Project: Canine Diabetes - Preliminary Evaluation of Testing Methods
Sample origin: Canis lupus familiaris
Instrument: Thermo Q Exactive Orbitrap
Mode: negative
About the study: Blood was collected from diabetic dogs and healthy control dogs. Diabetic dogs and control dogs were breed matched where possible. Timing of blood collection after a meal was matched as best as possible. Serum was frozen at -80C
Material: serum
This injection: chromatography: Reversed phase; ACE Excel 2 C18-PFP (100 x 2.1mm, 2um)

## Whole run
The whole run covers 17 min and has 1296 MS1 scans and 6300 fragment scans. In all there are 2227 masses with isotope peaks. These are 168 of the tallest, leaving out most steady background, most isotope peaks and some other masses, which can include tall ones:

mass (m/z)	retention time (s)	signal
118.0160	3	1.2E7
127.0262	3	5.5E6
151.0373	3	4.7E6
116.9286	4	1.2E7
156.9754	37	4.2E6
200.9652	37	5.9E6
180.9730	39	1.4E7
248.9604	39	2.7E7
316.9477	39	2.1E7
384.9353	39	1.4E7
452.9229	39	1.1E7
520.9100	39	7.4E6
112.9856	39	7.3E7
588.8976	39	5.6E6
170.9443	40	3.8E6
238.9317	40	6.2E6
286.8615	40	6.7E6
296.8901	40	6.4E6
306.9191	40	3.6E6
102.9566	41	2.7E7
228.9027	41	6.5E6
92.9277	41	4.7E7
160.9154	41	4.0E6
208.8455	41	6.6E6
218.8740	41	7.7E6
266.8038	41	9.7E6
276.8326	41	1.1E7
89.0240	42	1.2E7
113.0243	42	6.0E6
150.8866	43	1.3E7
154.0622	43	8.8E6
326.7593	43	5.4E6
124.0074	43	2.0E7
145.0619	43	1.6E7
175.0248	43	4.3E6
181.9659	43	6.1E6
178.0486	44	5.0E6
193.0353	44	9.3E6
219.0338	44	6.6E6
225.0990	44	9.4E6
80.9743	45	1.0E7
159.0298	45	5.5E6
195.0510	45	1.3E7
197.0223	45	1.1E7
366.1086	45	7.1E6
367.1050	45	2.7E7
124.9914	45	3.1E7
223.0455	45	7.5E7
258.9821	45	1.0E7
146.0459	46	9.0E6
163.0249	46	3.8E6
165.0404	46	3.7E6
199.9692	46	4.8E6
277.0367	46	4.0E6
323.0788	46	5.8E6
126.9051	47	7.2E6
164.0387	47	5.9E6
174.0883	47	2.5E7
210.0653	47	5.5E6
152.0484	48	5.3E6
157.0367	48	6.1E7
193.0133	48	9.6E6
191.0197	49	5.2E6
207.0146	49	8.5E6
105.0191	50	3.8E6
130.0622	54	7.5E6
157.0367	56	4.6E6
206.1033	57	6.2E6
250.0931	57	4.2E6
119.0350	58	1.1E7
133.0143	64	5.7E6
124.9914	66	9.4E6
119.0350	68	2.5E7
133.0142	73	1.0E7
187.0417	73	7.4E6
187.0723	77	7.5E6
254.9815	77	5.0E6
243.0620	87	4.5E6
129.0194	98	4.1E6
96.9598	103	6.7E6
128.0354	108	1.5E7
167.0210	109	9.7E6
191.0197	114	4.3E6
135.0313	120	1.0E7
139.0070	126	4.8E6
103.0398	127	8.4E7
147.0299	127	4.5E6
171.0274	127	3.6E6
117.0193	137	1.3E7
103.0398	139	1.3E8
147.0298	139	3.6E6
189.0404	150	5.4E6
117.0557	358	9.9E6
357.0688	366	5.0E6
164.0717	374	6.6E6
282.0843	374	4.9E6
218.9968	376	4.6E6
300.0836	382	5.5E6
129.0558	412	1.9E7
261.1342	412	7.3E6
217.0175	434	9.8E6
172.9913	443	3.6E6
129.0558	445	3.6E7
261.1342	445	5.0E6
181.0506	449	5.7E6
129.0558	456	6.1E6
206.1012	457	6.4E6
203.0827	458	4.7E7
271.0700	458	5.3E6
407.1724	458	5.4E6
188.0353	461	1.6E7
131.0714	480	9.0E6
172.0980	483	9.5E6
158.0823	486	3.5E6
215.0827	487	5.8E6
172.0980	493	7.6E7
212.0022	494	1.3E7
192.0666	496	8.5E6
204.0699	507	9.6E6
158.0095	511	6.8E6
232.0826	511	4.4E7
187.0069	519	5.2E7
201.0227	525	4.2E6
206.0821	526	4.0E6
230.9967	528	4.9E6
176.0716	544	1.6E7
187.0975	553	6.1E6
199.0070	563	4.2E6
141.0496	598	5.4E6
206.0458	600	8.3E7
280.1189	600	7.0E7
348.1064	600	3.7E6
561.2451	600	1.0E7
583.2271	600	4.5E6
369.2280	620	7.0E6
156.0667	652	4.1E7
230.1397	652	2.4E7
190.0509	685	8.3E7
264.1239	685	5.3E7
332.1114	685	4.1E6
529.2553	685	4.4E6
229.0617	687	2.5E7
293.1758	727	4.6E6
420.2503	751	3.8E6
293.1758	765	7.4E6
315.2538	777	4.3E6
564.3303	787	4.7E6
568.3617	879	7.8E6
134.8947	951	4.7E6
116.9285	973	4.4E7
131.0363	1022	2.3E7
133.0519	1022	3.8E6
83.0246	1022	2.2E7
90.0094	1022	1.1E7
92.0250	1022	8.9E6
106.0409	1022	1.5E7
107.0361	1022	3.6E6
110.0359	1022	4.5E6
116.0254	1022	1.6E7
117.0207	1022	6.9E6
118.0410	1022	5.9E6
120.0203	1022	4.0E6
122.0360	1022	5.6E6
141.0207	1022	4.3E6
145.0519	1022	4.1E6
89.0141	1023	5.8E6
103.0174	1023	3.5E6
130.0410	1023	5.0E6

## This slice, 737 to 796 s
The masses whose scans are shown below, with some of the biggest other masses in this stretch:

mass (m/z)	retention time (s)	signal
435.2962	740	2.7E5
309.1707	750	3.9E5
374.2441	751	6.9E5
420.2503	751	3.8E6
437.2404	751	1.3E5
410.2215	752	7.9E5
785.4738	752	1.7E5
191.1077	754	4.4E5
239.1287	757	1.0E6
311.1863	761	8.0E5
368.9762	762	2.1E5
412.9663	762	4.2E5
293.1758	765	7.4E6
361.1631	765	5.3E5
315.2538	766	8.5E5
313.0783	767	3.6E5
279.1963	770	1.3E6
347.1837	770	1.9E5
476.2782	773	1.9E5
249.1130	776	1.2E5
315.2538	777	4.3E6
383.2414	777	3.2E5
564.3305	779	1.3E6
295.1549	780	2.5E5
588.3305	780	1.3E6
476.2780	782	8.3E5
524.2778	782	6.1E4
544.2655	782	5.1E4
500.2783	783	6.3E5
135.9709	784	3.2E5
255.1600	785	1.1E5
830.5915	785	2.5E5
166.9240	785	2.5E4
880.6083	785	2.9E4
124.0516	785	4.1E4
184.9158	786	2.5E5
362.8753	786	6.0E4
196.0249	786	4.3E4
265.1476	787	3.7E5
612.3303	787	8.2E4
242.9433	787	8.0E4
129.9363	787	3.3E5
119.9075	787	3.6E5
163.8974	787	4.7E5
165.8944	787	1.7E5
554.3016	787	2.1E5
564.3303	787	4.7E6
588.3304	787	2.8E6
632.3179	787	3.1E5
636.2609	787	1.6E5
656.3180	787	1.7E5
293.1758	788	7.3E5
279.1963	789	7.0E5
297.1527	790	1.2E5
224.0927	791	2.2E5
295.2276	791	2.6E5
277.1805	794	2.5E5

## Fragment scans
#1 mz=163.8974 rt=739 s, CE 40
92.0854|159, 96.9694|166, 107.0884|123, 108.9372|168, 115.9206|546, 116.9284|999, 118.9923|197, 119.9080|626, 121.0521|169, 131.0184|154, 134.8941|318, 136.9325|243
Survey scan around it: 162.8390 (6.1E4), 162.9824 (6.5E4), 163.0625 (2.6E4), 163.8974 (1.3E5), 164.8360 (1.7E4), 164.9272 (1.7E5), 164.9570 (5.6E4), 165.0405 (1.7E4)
Reads as inorganic or metal-containing ion. (p = 0.80)

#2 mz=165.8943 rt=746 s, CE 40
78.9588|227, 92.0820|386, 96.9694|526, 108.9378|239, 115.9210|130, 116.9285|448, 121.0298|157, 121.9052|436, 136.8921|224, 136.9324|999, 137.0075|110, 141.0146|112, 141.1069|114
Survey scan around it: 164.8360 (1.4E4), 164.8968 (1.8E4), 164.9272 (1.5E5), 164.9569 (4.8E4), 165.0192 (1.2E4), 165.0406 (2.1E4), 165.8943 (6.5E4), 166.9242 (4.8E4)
Reads as inorganic or metal-containing ion. (p = 0.80)

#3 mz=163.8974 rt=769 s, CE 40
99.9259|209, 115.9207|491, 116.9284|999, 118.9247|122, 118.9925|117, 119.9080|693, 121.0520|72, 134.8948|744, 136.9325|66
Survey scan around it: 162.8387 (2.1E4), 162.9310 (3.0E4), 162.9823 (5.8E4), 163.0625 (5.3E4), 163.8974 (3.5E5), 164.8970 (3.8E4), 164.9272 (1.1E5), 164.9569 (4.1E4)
Reads as inorganic or metal-containing ion. (p = 0.80)

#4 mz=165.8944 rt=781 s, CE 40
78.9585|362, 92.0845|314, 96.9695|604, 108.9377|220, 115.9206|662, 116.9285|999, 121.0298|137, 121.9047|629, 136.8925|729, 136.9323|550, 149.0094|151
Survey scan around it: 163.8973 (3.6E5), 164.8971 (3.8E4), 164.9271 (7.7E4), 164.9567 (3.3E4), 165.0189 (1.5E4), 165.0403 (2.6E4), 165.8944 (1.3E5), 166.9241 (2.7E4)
Reads as inorganic or metal-containing ion. (p = 0.80)

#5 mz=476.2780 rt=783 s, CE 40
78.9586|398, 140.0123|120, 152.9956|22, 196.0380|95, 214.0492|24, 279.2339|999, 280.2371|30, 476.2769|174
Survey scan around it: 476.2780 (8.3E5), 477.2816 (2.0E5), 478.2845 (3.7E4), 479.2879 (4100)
Lipid: LPE 18:2 (C23H44NO7P, [M-H]-). Double-bond position and branching are not determined.
Peaks: m/z 78.9586 O3P-; m/z 140.0123 C2H7NO4P-; m/z 196.0380 C5H11NO5P-; m/z 279.2339 C18H31O2-; m/z 476.2769 C23H43NO7P- (precursor)

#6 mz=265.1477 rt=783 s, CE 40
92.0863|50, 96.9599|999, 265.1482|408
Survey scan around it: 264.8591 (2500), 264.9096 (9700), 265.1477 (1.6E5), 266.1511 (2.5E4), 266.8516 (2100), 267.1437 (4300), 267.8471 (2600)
Tentatively Dodecyl sulfate, CCCCCCCCCCCCOS(=O)(=O)O or a related isomer (C12H26O4S, [M-H]-). (p = 0.54). Likely class: Organic sulfuric acids and derivatives.
Peaks: m/z 96.9599 HO4S-; m/z 265.1482 C12H25O4S- (precursor)

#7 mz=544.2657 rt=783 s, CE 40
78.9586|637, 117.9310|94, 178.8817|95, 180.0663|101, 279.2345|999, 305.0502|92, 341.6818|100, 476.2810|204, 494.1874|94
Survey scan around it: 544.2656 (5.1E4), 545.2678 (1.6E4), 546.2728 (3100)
Comes out with scan 5, and together they fit one molecule, C23H44NO7P, as [M-H]- there and [M-H+HCOONa]- here. The ion is then C24H44NNaO9P-.

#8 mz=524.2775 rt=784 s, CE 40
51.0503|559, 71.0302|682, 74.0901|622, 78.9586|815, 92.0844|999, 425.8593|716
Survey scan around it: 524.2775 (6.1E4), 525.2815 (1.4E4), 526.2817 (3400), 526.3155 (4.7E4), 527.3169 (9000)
The ion is C27H43NO7P-. This scan alone may not settle the call. Some main peaks are unassigned, so the spectrum may be mixed.

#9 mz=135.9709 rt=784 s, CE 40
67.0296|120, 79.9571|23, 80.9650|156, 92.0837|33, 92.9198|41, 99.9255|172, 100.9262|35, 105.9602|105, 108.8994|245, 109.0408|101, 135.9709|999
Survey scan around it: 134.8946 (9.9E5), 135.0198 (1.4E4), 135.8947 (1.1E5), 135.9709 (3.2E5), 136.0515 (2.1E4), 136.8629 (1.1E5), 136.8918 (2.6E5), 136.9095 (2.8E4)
Likely formula C2H3NO4S ([M-H]-, ion C2H2NO4S-).

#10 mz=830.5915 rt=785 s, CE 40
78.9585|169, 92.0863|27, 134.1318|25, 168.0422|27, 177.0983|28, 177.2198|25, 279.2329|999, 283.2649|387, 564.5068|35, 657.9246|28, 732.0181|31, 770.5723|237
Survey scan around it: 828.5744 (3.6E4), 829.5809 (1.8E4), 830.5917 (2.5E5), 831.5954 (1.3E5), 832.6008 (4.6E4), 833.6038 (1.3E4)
[M+HCOO]- of PC 18:0_18:2, C44H84NO8P (rule-based lipid annotation).
Peaks: m/z 78.9585 O3P-; m/z 279.2329 C18H31O2-; m/z 283.2649 C18H35O2-; m/z 770.5723 C43H81NO8P-

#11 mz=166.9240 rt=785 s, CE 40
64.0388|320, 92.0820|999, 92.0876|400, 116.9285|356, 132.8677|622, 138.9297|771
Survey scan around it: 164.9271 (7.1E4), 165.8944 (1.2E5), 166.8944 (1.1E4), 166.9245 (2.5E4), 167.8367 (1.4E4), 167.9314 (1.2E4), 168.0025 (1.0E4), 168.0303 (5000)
Reads as inorganic or metal-containing ion. (p = 0.80)

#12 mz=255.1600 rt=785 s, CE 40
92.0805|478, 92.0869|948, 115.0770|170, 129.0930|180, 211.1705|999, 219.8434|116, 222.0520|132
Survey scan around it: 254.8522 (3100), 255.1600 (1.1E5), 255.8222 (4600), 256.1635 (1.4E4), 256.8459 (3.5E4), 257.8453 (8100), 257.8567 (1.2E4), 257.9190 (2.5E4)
Ion formula probably C14H23O4-. Some main peaks are unassigned, so the spectrum may be mixed.

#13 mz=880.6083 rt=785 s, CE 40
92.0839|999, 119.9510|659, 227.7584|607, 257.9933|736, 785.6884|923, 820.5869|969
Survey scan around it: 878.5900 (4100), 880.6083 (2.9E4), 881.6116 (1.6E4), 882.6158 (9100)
Ion formula probably C49H87NO10P-. Some main peaks are unassigned, so the spectrum may be mixed.

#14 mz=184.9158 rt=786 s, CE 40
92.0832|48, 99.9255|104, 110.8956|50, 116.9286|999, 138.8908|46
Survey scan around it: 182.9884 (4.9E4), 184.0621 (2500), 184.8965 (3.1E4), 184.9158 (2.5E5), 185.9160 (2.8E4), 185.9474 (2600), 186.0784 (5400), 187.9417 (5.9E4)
Reads as inorganic or metal-containing ion. (p = 0.80)

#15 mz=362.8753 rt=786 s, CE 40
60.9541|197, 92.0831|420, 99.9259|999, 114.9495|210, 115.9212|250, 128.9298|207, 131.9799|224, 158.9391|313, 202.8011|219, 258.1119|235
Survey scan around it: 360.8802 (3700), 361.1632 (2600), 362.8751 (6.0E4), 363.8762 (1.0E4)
Reads as inorganic or metal-containing ion. (p = 0.80)

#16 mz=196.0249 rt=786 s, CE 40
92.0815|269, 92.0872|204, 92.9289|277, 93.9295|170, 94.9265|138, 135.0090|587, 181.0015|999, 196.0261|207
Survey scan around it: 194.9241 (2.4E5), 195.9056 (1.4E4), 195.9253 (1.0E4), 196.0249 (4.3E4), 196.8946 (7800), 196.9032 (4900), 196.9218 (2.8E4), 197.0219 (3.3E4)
[M-H]- of C8H7NO5; best candidate, uncertain: 5-Nitrovanillin, COc1cc(C=O)cc([N+](=O)[O-])c1O. (p = 0.55). Likely class: Benzene and substituted derivatives.
Ranked candidates for C8H7NO5 [M-H]-: 5-Nitrovanillin, COc1cc(C=O)cc([N+](=O)[O-])c1O 0.55; (4-hydroxy-3-methoxyphenyl)-nitromethanone, COc1cc(C(=O)[N+](=O)[O-])ccc1O 0.07; none of these 0.38

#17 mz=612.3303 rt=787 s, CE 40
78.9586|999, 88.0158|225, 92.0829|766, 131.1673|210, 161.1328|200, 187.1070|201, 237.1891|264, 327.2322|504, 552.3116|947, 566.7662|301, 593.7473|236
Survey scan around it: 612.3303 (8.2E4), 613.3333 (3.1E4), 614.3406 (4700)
[M+HCOO]- of LPC 22:6, C30H50NO7P (rule-based lipid annotation). The chain is known only by its carbons and double bonds.
Peaks: m/z 78.9586 O3P-; m/z 161.1328 C12H17-; m/z 327.2322 C22H31O2-

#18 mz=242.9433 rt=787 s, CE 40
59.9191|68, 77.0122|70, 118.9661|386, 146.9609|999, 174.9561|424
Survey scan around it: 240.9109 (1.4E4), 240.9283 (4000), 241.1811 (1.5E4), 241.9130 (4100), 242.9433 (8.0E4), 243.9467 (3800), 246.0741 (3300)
Reads as inorganic or metal-containing ion. This scan alone may not settle the call. (p = 0.78)

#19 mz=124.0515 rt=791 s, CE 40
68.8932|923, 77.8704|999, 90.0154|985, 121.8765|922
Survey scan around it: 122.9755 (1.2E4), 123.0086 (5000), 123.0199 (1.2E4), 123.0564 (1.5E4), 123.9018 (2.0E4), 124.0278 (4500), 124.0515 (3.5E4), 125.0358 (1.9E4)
Ion formula probably C5H6N3O-. Some main peaks are unassigned, so the spectrum may be mixed.

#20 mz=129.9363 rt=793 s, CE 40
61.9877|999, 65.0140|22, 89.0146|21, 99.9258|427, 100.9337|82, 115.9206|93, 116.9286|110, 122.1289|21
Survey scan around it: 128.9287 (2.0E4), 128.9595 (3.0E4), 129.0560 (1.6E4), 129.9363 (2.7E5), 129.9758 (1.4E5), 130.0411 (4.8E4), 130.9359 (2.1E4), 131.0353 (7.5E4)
Reads as inorganic or metal-containing ion. (p = 0.80)

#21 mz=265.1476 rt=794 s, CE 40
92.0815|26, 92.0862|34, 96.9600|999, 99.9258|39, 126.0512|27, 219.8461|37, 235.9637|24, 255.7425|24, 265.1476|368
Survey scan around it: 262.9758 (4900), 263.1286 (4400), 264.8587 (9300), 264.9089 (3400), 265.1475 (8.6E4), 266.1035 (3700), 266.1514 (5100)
Likely formula C12H26O4S ([M-H]-, ion C12H25O4S-). (p = 0.74).
Ranked candidates for C12H26O4S [M-H]-: Dodecyl sulfate, CCCCCCCCCCCCOS(=O)(=O)O 0.15; none of these 0.85
Peaks: m/z 96.9600 HO4S-; m/z 265.1476 C12H25O4S- (precursor)

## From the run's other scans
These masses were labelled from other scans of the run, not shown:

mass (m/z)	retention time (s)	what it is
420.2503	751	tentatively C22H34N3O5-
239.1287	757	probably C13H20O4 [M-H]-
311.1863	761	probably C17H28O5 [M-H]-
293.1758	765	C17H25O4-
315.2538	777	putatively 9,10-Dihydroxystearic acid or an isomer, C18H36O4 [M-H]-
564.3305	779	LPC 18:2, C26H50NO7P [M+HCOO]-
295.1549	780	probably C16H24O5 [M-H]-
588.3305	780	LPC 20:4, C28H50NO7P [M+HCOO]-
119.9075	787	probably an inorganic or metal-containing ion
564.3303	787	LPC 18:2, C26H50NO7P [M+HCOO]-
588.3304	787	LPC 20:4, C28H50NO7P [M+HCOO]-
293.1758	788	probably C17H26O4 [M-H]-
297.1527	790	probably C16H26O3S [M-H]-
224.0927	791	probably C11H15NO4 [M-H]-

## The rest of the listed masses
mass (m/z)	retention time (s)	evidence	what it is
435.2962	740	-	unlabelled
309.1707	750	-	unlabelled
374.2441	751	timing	probably [M-H]- of the molecule that gives 420.2503 (tentatively C21H33N3O3)
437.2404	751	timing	probably [M+NO3]- of the molecule that gives 420.2503 (tentatively C21H33N3O3)
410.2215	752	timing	probably [M+Cl]- of the molecule that gives 420.2503 (tentatively C21H33N3O3)
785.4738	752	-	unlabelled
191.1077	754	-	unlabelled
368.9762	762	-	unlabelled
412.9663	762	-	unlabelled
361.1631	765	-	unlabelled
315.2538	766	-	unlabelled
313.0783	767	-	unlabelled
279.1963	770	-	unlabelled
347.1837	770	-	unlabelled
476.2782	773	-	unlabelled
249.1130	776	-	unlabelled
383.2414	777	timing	probably [M-H+HCOONa]- of the molecule that gives 315.2538 (putatively 9,10-Dihydroxystearic acid or an isomer)
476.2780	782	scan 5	LPE 18:2, C23H44NO7P [M-H]-
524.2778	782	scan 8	probably C27H43NO7P- (the spectrum may be mixed)
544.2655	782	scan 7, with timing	probably [M-H+HCOONa]- of the molecule that gives 476.2780 (LPE 18:2)
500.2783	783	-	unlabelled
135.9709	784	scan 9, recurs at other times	probably C2H3NO4S [M-H]- (perhaps background, or a peak's tail)
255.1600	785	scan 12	tentatively C14H23O4- (the spectrum may be mixed)
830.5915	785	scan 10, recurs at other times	PC 18:0_18:2, C44H84NO8P [M+HCOO]- (perhaps background, or a peak's tail)
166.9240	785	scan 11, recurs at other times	probably an inorganic or metal-containing ion (perhaps background, or a peak's tail)
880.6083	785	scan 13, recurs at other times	tentatively C49H87NO10P- (the spectrum may be mixed) (perhaps background, or a peak's tail)
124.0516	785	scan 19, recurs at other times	tentatively C5H6N3O- (the spectrum may be mixed) (perhaps background, or a peak's tail)
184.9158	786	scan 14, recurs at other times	probably an inorganic or metal-containing ion (perhaps background, or a peak's tail)
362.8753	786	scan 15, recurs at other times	probably an inorganic or metal-containing ion (perhaps background, or a peak's tail)
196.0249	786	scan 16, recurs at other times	tentatively 5-Nitrovanillin, C8H7NO5 [M-H]- (perhaps background, or a peak's tail)
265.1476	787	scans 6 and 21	tentatively Dodecyl sulfate or an isomer, C12H26O4S [M-H]-, usually a lab contaminant
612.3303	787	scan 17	LPC 22:6, C30H50NO7P [M+HCOO]-
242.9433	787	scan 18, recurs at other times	probably an inorganic or metal-containing ion (perhaps background, or a peak's tail)
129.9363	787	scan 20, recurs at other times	probably an inorganic or metal-containing ion (perhaps background, or a peak's tail)
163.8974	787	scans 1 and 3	probably an inorganic or metal-containing ion
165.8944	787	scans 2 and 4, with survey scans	probably an isotope peak of 163.8974
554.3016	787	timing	probably [M+Cl]- of the molecule that gives 564.3303 (LPC 18:2)
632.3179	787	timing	probably [M+HCOO+HCOONa]- of the molecule that gives 564.3303 (LPC 18:2)
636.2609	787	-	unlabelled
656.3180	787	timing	probably [M+HCOO+HCOONa]- of the molecule that gives 588.3304 (LPC 20:4)
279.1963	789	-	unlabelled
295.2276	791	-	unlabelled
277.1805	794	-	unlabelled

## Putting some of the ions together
- At 751 s, 4 masses probably come from one molecule, C21H33N3O3: 420.2503 [M+HCOO]-, 374.2441 [M-H]-, 410.2215 [M+Cl]- and 437.2404 [M+NO3]-.
- At 777 s, 2 masses probably come from one molecule, putatively 9,10-Dihydroxystearic acid or an isomer (C18H36O4): 315.2538 [M-H]- and 383.2414 [M-H+HCOONa]-.
- At 782 s, 2 masses probably come from one molecule, LPE 18:2 (C23H44NO7P): 476.2780 [M-H]- and 544.2655 [M-H+HCOONa]-.
- At 787 s, 3 masses probably come from one molecule, LPC 18:2 (C26H50NO7P): 564.3303 [M+HCOO]-, 554.3016 [M+Cl]- and 632.3179 [M+HCOO+HCOONa]-.
- At 787 s, 2 masses probably come from one molecule, LPC 20:4 (C28H50NO7P): 588.3304 [M+HCOO]- and 656.3180 [M+HCOO+HCOONa]-.